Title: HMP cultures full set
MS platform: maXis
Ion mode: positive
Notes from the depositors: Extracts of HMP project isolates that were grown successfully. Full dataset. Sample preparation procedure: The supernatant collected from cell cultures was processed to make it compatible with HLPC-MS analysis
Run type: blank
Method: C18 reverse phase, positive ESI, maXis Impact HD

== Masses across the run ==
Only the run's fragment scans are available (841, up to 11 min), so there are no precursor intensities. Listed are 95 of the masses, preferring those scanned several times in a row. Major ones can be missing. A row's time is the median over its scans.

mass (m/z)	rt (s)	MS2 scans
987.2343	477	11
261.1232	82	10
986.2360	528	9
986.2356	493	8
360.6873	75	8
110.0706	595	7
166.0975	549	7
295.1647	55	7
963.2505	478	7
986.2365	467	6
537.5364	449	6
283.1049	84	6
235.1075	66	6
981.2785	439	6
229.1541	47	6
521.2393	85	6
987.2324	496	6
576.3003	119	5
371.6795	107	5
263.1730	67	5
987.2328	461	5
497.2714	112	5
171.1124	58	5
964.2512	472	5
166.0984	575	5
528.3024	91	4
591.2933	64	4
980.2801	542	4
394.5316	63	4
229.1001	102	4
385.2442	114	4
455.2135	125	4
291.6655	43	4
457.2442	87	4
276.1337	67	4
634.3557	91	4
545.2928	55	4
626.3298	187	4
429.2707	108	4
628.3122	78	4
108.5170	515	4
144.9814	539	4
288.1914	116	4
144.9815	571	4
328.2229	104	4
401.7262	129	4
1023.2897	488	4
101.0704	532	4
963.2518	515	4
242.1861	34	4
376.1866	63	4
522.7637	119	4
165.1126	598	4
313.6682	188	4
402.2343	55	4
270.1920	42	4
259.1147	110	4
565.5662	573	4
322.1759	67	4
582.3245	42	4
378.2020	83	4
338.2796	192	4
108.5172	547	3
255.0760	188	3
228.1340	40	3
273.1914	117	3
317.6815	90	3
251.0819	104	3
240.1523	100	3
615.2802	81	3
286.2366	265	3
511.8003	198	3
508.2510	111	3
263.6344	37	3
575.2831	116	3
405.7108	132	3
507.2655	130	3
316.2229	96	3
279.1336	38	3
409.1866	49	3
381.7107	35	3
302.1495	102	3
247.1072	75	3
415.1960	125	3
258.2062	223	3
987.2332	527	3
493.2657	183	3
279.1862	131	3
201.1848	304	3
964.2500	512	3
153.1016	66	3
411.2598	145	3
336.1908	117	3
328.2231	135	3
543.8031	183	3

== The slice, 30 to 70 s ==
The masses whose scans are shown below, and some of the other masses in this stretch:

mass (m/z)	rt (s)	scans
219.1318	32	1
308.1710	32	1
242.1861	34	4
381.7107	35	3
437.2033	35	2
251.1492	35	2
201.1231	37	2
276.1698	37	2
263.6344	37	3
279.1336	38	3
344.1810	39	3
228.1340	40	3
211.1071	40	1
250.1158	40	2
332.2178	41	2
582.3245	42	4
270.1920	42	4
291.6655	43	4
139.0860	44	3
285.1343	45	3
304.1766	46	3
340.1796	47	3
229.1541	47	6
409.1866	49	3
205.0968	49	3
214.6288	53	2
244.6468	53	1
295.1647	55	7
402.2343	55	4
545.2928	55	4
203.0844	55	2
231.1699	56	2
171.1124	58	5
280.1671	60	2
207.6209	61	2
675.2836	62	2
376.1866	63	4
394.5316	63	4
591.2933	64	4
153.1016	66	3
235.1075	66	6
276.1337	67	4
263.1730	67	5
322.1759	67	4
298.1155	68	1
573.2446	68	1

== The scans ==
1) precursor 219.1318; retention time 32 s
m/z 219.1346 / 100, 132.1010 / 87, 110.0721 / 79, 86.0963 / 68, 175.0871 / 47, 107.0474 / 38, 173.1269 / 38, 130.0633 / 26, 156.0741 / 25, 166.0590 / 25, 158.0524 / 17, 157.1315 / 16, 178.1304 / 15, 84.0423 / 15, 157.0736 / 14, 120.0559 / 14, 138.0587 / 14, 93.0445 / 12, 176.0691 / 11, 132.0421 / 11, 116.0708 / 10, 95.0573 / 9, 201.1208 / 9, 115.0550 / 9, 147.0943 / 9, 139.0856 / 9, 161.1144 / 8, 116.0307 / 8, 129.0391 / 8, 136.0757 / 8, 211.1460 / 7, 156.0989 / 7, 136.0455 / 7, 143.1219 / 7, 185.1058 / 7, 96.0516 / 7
Ion formula probably C9H19N2O4+. (p = 0.87). Likely class: Carboxylic acids and derivatives.
Assigned peaks:
  86.0963 = C5H12N+
  93.0445 = C5H5N2+
  107.0474 = C7H7O+
  116.0708 = C5H10NO2+
  120.0559 = C8H8O+•
  132.1010 = C6H14NO2+ loss of C3H5NO2
  136.0757 = C8H10NO+
  139.0856 = C7H11N2O+
  173.1269 = C8H17N2O2+ loss of CH2O2
  219.1346 = C9H19N2O4+ precursor

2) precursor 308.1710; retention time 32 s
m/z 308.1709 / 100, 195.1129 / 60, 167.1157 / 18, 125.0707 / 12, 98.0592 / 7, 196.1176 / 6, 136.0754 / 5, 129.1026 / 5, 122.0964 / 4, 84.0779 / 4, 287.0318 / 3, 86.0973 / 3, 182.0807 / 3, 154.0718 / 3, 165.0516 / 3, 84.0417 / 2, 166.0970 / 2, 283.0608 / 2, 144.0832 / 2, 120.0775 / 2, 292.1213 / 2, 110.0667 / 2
Likely formula C14H21N5O3 ([M+H]+, ion C14H22N5O3+). (p = 0.79).
Assigned peaks:
  86.0973 = C5H12N+
  98.0592 = C5H8NO+
  122.0964 = C8H12N+
  125.0707 = C6H9N2O+
  129.1026 = C6H13N2O+
  136.0754 = C8H10NO+
  154.0718 = C5H8N5O+
  167.1157 = C7H13N5+•
  182.0807 = C9H12NO3+
  195.1129 = C10H15N2O2+
  308.1709 = C14H22N5O3+ precursor

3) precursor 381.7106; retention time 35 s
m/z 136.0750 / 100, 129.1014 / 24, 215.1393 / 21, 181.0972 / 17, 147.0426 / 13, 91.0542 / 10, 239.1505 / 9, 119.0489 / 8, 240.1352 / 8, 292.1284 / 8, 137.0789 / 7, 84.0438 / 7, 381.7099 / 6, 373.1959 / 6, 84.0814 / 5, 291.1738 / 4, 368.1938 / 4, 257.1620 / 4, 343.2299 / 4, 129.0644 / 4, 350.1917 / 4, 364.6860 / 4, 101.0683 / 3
Fragments with one fitting formula: 91.0542 C7H7+, 84.0814 C5H10N+, 84.0438 C4H6NO+.

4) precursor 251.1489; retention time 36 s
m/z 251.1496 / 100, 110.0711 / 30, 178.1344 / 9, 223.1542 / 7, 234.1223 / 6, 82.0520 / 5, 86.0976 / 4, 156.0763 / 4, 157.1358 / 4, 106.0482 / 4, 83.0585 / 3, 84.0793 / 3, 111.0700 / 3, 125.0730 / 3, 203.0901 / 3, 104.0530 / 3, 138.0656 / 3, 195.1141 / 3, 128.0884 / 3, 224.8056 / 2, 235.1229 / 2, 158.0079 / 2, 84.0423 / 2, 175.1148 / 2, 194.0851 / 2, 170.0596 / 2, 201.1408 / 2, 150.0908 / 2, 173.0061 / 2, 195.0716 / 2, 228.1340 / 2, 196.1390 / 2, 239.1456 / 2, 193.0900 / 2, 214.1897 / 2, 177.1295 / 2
Ion formula probably C12H19N4O2+. (p = 0.59). Likely class: Carboxylic acids and derivatives.
Assigned peaks:
  84.0793 = C5H10N+
  110.0711 = C5H8N3+
  138.0656 = C6H8N3O+
  150.0908 = C9H12NO+
  156.0763 = C6H10N3O2+ loss of C6H9N
  223.1542 = C11H19N4O+ loss of CO
  234.1223 = C12H16N3O2+ loss of NH3
  251.1496 = C12H19N4O2+ precursor

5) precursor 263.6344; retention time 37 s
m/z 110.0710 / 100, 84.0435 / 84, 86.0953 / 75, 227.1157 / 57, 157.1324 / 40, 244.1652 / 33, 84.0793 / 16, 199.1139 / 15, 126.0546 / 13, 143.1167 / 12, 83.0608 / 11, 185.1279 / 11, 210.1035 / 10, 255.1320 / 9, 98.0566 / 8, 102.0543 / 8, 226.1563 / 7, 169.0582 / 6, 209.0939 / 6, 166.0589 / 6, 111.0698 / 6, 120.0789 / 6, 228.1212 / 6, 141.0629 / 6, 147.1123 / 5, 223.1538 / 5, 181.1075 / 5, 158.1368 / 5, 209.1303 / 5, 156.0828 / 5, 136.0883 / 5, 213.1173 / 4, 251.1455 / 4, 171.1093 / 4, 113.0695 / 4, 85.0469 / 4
No confident match or formula.

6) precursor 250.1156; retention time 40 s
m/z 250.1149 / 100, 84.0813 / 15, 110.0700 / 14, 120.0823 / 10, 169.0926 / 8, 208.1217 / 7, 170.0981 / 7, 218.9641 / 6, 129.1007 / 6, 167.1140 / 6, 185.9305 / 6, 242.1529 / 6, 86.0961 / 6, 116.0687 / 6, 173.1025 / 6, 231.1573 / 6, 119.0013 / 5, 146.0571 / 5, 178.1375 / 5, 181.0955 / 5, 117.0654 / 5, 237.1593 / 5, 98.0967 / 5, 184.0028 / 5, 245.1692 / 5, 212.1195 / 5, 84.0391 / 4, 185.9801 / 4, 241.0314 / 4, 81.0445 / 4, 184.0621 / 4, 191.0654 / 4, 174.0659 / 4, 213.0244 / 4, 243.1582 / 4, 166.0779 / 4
Composition C10H17N3NaO3+; not identified further. This ion alone may not settle the call.

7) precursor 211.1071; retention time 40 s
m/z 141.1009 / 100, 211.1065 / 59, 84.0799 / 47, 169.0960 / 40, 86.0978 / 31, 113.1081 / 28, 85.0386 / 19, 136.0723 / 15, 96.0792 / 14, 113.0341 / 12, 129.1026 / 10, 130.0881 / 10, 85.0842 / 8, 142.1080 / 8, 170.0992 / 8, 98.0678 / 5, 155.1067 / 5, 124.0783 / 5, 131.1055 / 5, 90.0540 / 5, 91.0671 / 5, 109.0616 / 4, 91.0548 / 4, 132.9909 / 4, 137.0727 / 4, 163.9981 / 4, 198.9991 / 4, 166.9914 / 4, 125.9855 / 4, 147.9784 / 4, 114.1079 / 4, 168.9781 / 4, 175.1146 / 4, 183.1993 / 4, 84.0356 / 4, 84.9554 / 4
Composition C10H15N2O3+; not identified further. (p = 0.99). Likely class: Carboxylic acids and derivatives. May be an in-source fragment.
Assigned peaks:
  84.0799 = C5H10N+
  85.0386 = C3H5N2O+
  90.0540 = C3H8NO2+
  91.0548 = C7H7+
  96.0792 = C6H10N+
  113.0341 = C4H5N2O2+ loss of C6H10O
  113.1081 = C6H13N2+ loss of C4H2O3
  129.1026 = C6H13N2O+ loss of C4H2O2
  141.1009 = C7H13N2O+ loss of C3H2O2
  155.1067 = C9H15O2+ loss of CN2O
  169.0960 = C8H13N2O2+ loss of C2H2O
  211.1065 = C10H15N2O3+ precursor

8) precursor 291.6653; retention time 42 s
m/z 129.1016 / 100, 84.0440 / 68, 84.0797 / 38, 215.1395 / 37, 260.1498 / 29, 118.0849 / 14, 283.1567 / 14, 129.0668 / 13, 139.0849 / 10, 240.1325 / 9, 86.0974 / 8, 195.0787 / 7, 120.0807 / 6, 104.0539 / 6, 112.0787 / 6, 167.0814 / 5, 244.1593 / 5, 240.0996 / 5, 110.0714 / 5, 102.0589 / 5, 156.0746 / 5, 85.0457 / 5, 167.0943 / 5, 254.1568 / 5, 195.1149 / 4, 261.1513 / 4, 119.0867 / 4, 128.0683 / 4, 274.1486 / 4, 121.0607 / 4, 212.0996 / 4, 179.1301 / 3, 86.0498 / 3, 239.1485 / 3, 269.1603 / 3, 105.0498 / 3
Fragments with one fitting formula: 84.0797 C5H10N+, 84.0440 C4H6NO+.

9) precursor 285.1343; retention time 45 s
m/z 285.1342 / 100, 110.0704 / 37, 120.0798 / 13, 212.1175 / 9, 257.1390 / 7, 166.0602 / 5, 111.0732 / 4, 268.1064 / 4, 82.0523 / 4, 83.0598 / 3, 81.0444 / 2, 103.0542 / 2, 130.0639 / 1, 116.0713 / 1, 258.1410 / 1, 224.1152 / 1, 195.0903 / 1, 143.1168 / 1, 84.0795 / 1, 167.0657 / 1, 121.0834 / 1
[M+H]+ of C15H16N4O2; a weak lead is CYCLO(-HIS-PHE), O=C1NC(Cc2cnc[nH]2)C(=O)NC1Cc1ccccc1 or something close to it. (p = 0.70). Likely class: Carboxylic acids and derivatives.
Assigned peaks:
  81.0444 = C4H5N2+
  83.0598 = C4H7N2+
  103.0542 = C8H7+
  110.0704 = C5H8N3+
  120.0798 = C8H10N+
  166.0602 = C7H8N3O2+
  212.1175 = C13H14N3+ loss of C2H3NO2
  257.1390 = C14H17N4O+ loss of CO
  268.1064 = C15H14N3O2+ loss of NH3
  285.1342 = C15H17N4O2+ precursor

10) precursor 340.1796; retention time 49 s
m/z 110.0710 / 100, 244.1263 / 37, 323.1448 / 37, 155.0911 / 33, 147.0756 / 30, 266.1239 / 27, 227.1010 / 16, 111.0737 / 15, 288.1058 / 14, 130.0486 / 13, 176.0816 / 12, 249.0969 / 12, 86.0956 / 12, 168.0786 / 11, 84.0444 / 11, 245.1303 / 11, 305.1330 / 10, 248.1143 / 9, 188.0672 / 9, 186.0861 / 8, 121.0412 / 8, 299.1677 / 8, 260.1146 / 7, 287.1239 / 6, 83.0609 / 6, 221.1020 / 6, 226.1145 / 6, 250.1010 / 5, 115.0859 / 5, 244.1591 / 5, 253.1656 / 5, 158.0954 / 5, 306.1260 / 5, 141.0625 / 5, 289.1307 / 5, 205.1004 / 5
[M+H]+ of C18H21N5O2; best candidate, uncertain: Alogliptin, Cn1c(=O)cc(N2CCCC(N)C2)n(Cc2ccccc2C#N)c1=O. A better scan would help confirm this. (p = 0.51).
Assigned peaks:
  83.0609 = C4H7N2+
  84.0444 = C4H6NO+
  86.0956 = C5H12N+
  110.0710 = C5H8N3+
  115.0859 = C5H11N2O+
  155.0911 = C6H11N4O+
  158.0954 = C11H12N+
  176.0816 = C9H10N3O+
  221.1020 = C10H13N4O2+
  248.1143 = C11H14N5O2+ loss of C7H8
  260.1146 = C12H14N5O2+ loss of C6H8
Structure candidates for C18H21N5O2 [M+H]+, most likely first:
  Alogliptin, Cn1c(=O)cc(N2CCCC(N)C2)n(Cc2ccccc2C#N)c1=O 0.51
  something else 0.49

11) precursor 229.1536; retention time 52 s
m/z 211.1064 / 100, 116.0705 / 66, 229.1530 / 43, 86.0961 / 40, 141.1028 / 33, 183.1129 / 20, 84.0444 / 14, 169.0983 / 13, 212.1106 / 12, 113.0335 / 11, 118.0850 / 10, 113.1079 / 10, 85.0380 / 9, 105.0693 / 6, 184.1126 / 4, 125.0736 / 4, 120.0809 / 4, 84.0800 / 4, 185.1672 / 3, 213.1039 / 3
Likely formula C11H20N2O3 ([M+H]+, ion C11H21N2O3+). (p = 0.92).
Assigned peaks:
  84.0444 = C4H6NO+
  85.0380 = C3H5N2O+
  86.0961 = C5H12N+
  105.0693 = C8H9+
  113.0335 = C4H5N2O2+
  113.1079 = C6H13N2+
  116.0705 = C5H10NO2+
  118.0850 = C5H12NO2+
  141.1028 = C7H13N2O+ loss of C4H8O2
  183.1129 = C9H15N2O2+ loss of C2H6O
  229.1530 = C11H21N2O3+ precursor

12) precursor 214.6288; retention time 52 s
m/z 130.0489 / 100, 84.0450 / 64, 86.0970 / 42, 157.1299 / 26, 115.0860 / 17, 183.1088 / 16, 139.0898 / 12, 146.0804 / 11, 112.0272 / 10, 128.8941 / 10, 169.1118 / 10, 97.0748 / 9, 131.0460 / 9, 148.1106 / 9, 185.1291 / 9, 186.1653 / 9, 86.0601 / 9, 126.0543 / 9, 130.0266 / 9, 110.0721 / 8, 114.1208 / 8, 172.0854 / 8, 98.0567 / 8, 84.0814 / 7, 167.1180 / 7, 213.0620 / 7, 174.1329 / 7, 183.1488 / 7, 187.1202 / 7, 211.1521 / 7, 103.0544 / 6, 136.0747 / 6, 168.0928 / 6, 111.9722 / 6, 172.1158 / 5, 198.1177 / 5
No confident match or formula.

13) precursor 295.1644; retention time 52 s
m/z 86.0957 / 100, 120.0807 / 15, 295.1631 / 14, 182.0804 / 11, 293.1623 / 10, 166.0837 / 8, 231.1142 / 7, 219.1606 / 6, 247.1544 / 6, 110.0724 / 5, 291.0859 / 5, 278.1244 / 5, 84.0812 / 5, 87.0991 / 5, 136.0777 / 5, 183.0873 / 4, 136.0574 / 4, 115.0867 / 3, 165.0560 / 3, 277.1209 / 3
[M+H]+ of C15H22N2O4; a weak lead is H-Leu-Tyr-OH, CC(C)CC(N)C(=O)NC(Cc1ccc(O)cc1)C(=O)O or something close to it. (p = 0.52). Likely class: Carboxylic acids and derivatives.
Assigned peaks:
  84.0812 = C5H10N+
  86.0957 = C5H12N+
  120.0807 = C8H10N+
  182.0804 = C9H12NO3+
  295.1631 = C15H23N2O4+ precursor

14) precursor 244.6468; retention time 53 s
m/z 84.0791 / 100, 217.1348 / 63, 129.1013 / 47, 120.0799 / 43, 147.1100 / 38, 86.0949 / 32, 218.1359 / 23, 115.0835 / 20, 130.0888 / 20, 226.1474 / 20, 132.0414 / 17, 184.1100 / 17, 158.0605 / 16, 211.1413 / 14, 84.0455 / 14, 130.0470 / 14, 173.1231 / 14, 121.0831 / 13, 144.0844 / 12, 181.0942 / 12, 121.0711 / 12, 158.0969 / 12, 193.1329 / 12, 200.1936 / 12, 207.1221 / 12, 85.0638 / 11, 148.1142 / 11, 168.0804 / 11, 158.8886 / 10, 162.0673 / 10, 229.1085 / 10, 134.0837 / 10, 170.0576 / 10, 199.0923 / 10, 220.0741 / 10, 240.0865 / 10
Unknown.

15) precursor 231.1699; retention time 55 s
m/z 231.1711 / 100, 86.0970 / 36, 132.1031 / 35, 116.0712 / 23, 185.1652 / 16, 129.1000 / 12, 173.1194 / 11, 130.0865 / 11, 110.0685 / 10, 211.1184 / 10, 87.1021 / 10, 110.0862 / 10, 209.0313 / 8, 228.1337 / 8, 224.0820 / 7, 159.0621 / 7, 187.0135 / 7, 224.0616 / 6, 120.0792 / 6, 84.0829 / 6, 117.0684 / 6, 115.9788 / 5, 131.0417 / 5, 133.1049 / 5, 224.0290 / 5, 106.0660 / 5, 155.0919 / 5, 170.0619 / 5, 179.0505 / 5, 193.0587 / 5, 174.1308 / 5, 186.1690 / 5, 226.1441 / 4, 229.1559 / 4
Likely formula C11H22N2O3 ([M+H]+, ion C11H23N2O3+).

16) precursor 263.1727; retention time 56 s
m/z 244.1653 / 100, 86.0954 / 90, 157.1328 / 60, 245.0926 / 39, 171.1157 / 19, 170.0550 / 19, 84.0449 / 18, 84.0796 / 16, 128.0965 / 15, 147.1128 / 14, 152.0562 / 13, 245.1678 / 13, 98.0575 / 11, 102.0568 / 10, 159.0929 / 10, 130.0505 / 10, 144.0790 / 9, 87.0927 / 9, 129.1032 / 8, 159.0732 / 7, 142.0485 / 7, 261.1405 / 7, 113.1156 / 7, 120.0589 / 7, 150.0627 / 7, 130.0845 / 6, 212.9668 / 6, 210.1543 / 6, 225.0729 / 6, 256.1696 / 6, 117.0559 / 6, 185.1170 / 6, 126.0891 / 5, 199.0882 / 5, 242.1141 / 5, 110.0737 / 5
Fragments with one fitting formula: 86.0954 C5H12N+, 84.0796 C5H10N+, 84.0449 C4H6NO+.

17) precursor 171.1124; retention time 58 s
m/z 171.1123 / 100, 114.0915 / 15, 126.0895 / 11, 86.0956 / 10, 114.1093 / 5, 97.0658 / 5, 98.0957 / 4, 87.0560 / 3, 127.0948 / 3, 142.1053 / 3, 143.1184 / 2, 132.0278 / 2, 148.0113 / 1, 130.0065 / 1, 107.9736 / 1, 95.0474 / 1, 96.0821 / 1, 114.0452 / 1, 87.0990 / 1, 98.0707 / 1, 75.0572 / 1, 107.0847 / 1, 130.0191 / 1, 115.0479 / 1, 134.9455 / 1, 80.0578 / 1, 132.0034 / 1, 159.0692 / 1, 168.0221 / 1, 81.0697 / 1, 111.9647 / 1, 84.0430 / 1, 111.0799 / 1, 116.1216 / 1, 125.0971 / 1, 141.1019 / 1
Likely formula C8H14N2O2 ([M+H]+, ion C8H15N2O2+). A better scan would help confirm this. (p = 0.91).
Assigned peaks:
  81.0697 = C6H9+ loss of C2H6N2O2
  84.0430 = C4H6NO+ loss of C4H9NO
  86.0956 = C5H12N+ loss of C3H3NO2
  87.0560 = C3H7N2O+ loss of C5H8O
  98.0957 = C6H12N+ loss of C2H3NO2
  111.0799 = C7H11O+ loss of CH4N2O
  114.0915 = C6H12NO+ loss of C2H3NO
  126.0895 = C7H12NO+ loss of CH3NO
  141.1019 = C7H13N2O+ loss of CH2O
  143.1184 = C7H15N2O+ loss of CO
  171.1123 = C8H15N2O2+ precursor
Structure candidates for C8H14N2O2 [M+H]+, most likely first:
  Levetiracetam, CCC(C(N)=O)N1CCCC1=O 0.31
  2-(2-oxoazepan-1-yl)acetamide, NC(=O)CN1CCCCCC1=O 0.18
  2-methyl-5-propan-2-yl-2,5-dihydropyrazine-3,6-diol, CC1N=C(O)C(C(C)C)N=C1O 0.12
  something else 0.39

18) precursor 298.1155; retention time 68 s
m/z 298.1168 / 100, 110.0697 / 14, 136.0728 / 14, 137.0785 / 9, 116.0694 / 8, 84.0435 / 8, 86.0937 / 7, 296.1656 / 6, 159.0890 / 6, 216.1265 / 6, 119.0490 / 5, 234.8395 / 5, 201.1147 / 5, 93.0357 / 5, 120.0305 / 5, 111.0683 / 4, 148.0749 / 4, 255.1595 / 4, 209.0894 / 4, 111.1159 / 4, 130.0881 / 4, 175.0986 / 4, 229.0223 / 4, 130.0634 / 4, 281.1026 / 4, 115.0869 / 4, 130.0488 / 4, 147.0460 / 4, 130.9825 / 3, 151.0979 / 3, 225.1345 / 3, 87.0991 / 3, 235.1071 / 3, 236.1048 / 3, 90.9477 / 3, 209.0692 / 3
Composition C14H17N3NaO3+; not identified further. (p = 0.96). Likely class: Carboxylic acids and derivatives. This ion alone may not settle the call.
Assigned peaks:
  84.0435 = C4H6NO+
  111.1159 = C8H15+
  115.0869 = C5H11N2O+
  116.0694 = C5H10NO2+
  119.0490 = C8H7O+
  120.0305 = C6H4N2O+•
  130.0488 = C5H8NO3+
  136.0728 = C6H11NNaO+
  148.0749 = C9H10NO+
  151.0979 = C9H13NO+•
  159.0890 = C8H12N2Na+
  175.0986 = C11H13NO+•
  201.1147 = C13H15NO+•
  209.0894 = C8H14N2NaO3+ loss of C6H3N
  235.1071 = C12H15N2O3+ loss of C2H2NNa
  298.1168 = C14H17N3NaO3+ precursor

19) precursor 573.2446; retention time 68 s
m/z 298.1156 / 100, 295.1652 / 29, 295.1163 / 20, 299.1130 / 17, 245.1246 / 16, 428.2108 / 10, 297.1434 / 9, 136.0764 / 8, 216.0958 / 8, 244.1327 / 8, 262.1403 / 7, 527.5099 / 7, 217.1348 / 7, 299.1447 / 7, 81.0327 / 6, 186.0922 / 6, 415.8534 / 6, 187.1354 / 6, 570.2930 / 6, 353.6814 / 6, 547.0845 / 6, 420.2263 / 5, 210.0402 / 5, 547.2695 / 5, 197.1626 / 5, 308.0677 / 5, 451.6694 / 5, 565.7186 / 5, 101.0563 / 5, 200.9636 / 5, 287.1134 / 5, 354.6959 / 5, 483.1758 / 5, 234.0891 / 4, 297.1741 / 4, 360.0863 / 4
Ion formula probably C28H34N6NaO6+. This ion alone may not settle the call. (p = 0.67).
Assigned peaks:
  81.0327 = C5H5O+
  136.0764 = C8H10NO+
  244.1327 = C15H18NO2+
  297.1741 = C10H25N4O6+
  360.0863 = C21H14NO5+

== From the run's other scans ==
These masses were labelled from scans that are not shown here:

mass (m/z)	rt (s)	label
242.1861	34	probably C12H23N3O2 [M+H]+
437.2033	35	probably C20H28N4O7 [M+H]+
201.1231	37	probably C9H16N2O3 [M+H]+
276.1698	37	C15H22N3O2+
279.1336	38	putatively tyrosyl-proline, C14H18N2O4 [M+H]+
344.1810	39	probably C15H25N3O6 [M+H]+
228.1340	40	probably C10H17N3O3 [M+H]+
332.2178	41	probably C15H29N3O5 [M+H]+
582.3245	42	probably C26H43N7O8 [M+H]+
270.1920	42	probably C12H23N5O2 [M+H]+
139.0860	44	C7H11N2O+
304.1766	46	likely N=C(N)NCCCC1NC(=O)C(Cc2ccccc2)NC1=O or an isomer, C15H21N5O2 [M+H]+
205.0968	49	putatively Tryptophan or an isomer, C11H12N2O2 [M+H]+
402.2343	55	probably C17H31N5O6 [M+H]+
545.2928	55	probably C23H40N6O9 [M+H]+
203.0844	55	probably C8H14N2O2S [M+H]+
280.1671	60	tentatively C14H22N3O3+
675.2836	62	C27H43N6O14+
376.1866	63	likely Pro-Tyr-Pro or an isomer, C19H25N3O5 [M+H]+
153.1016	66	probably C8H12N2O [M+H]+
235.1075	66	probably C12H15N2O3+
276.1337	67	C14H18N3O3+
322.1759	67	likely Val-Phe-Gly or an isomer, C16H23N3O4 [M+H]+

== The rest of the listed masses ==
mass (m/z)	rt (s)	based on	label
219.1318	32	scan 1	tentatively C9H19N2O4+
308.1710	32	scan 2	probably C14H21N5O3 [M+H]+
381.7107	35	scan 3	unlabelled
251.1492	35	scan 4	tentatively C12H19N4O2+
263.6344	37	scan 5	unlabelled
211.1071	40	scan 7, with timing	probably [M+H-NH3]+ of the molecule that gives 228.1340 (C10H17N3O3)
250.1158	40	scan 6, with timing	probably [M+Na]+ of the molecule that gives 228.1340 (C10H17N3O3)
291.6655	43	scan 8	unlabelled
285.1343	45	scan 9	tentatively CYCLO(-HIS-PHE) or an isomer, C15H16N4O2 [M+H]+
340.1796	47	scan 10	tentatively Alogliptin, C18H21N5O2 [M+H]+
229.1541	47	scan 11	probably C11H20N2O3 [M+H]+
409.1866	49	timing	probably [2M+H]+ of the molecule that gives 205.0968 (putatively Tryptophan or an isomer)
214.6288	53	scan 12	unlabelled
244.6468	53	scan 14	unlabelled
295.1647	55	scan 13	tentatively H-Leu-Tyr-OH or an isomer, C15H22N2O4 [M+H]+
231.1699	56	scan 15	probably C11H22N2O3 [M+H]+
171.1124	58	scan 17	probably C8H14N2O2 [M+H]+
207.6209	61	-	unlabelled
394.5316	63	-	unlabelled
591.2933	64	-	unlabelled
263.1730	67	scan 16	unlabelled
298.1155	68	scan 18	probably C14H17N3NaO3+
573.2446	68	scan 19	tentatively C28H34N6NaO6+

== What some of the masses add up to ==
- At 40 s, 3 masses probably come from one molecule, C10H17N3O3: 228.1340 [M+H]+, 250.1158 [M+Na]+ and 211.1071 [M+H-NH3]+.
- At 49 s, 2 masses probably come from one molecule, putatively Tryptophan or an isomer (C11H12N2O2): 205.0968 [M+H]+ and 409.1866 [2M+H]+.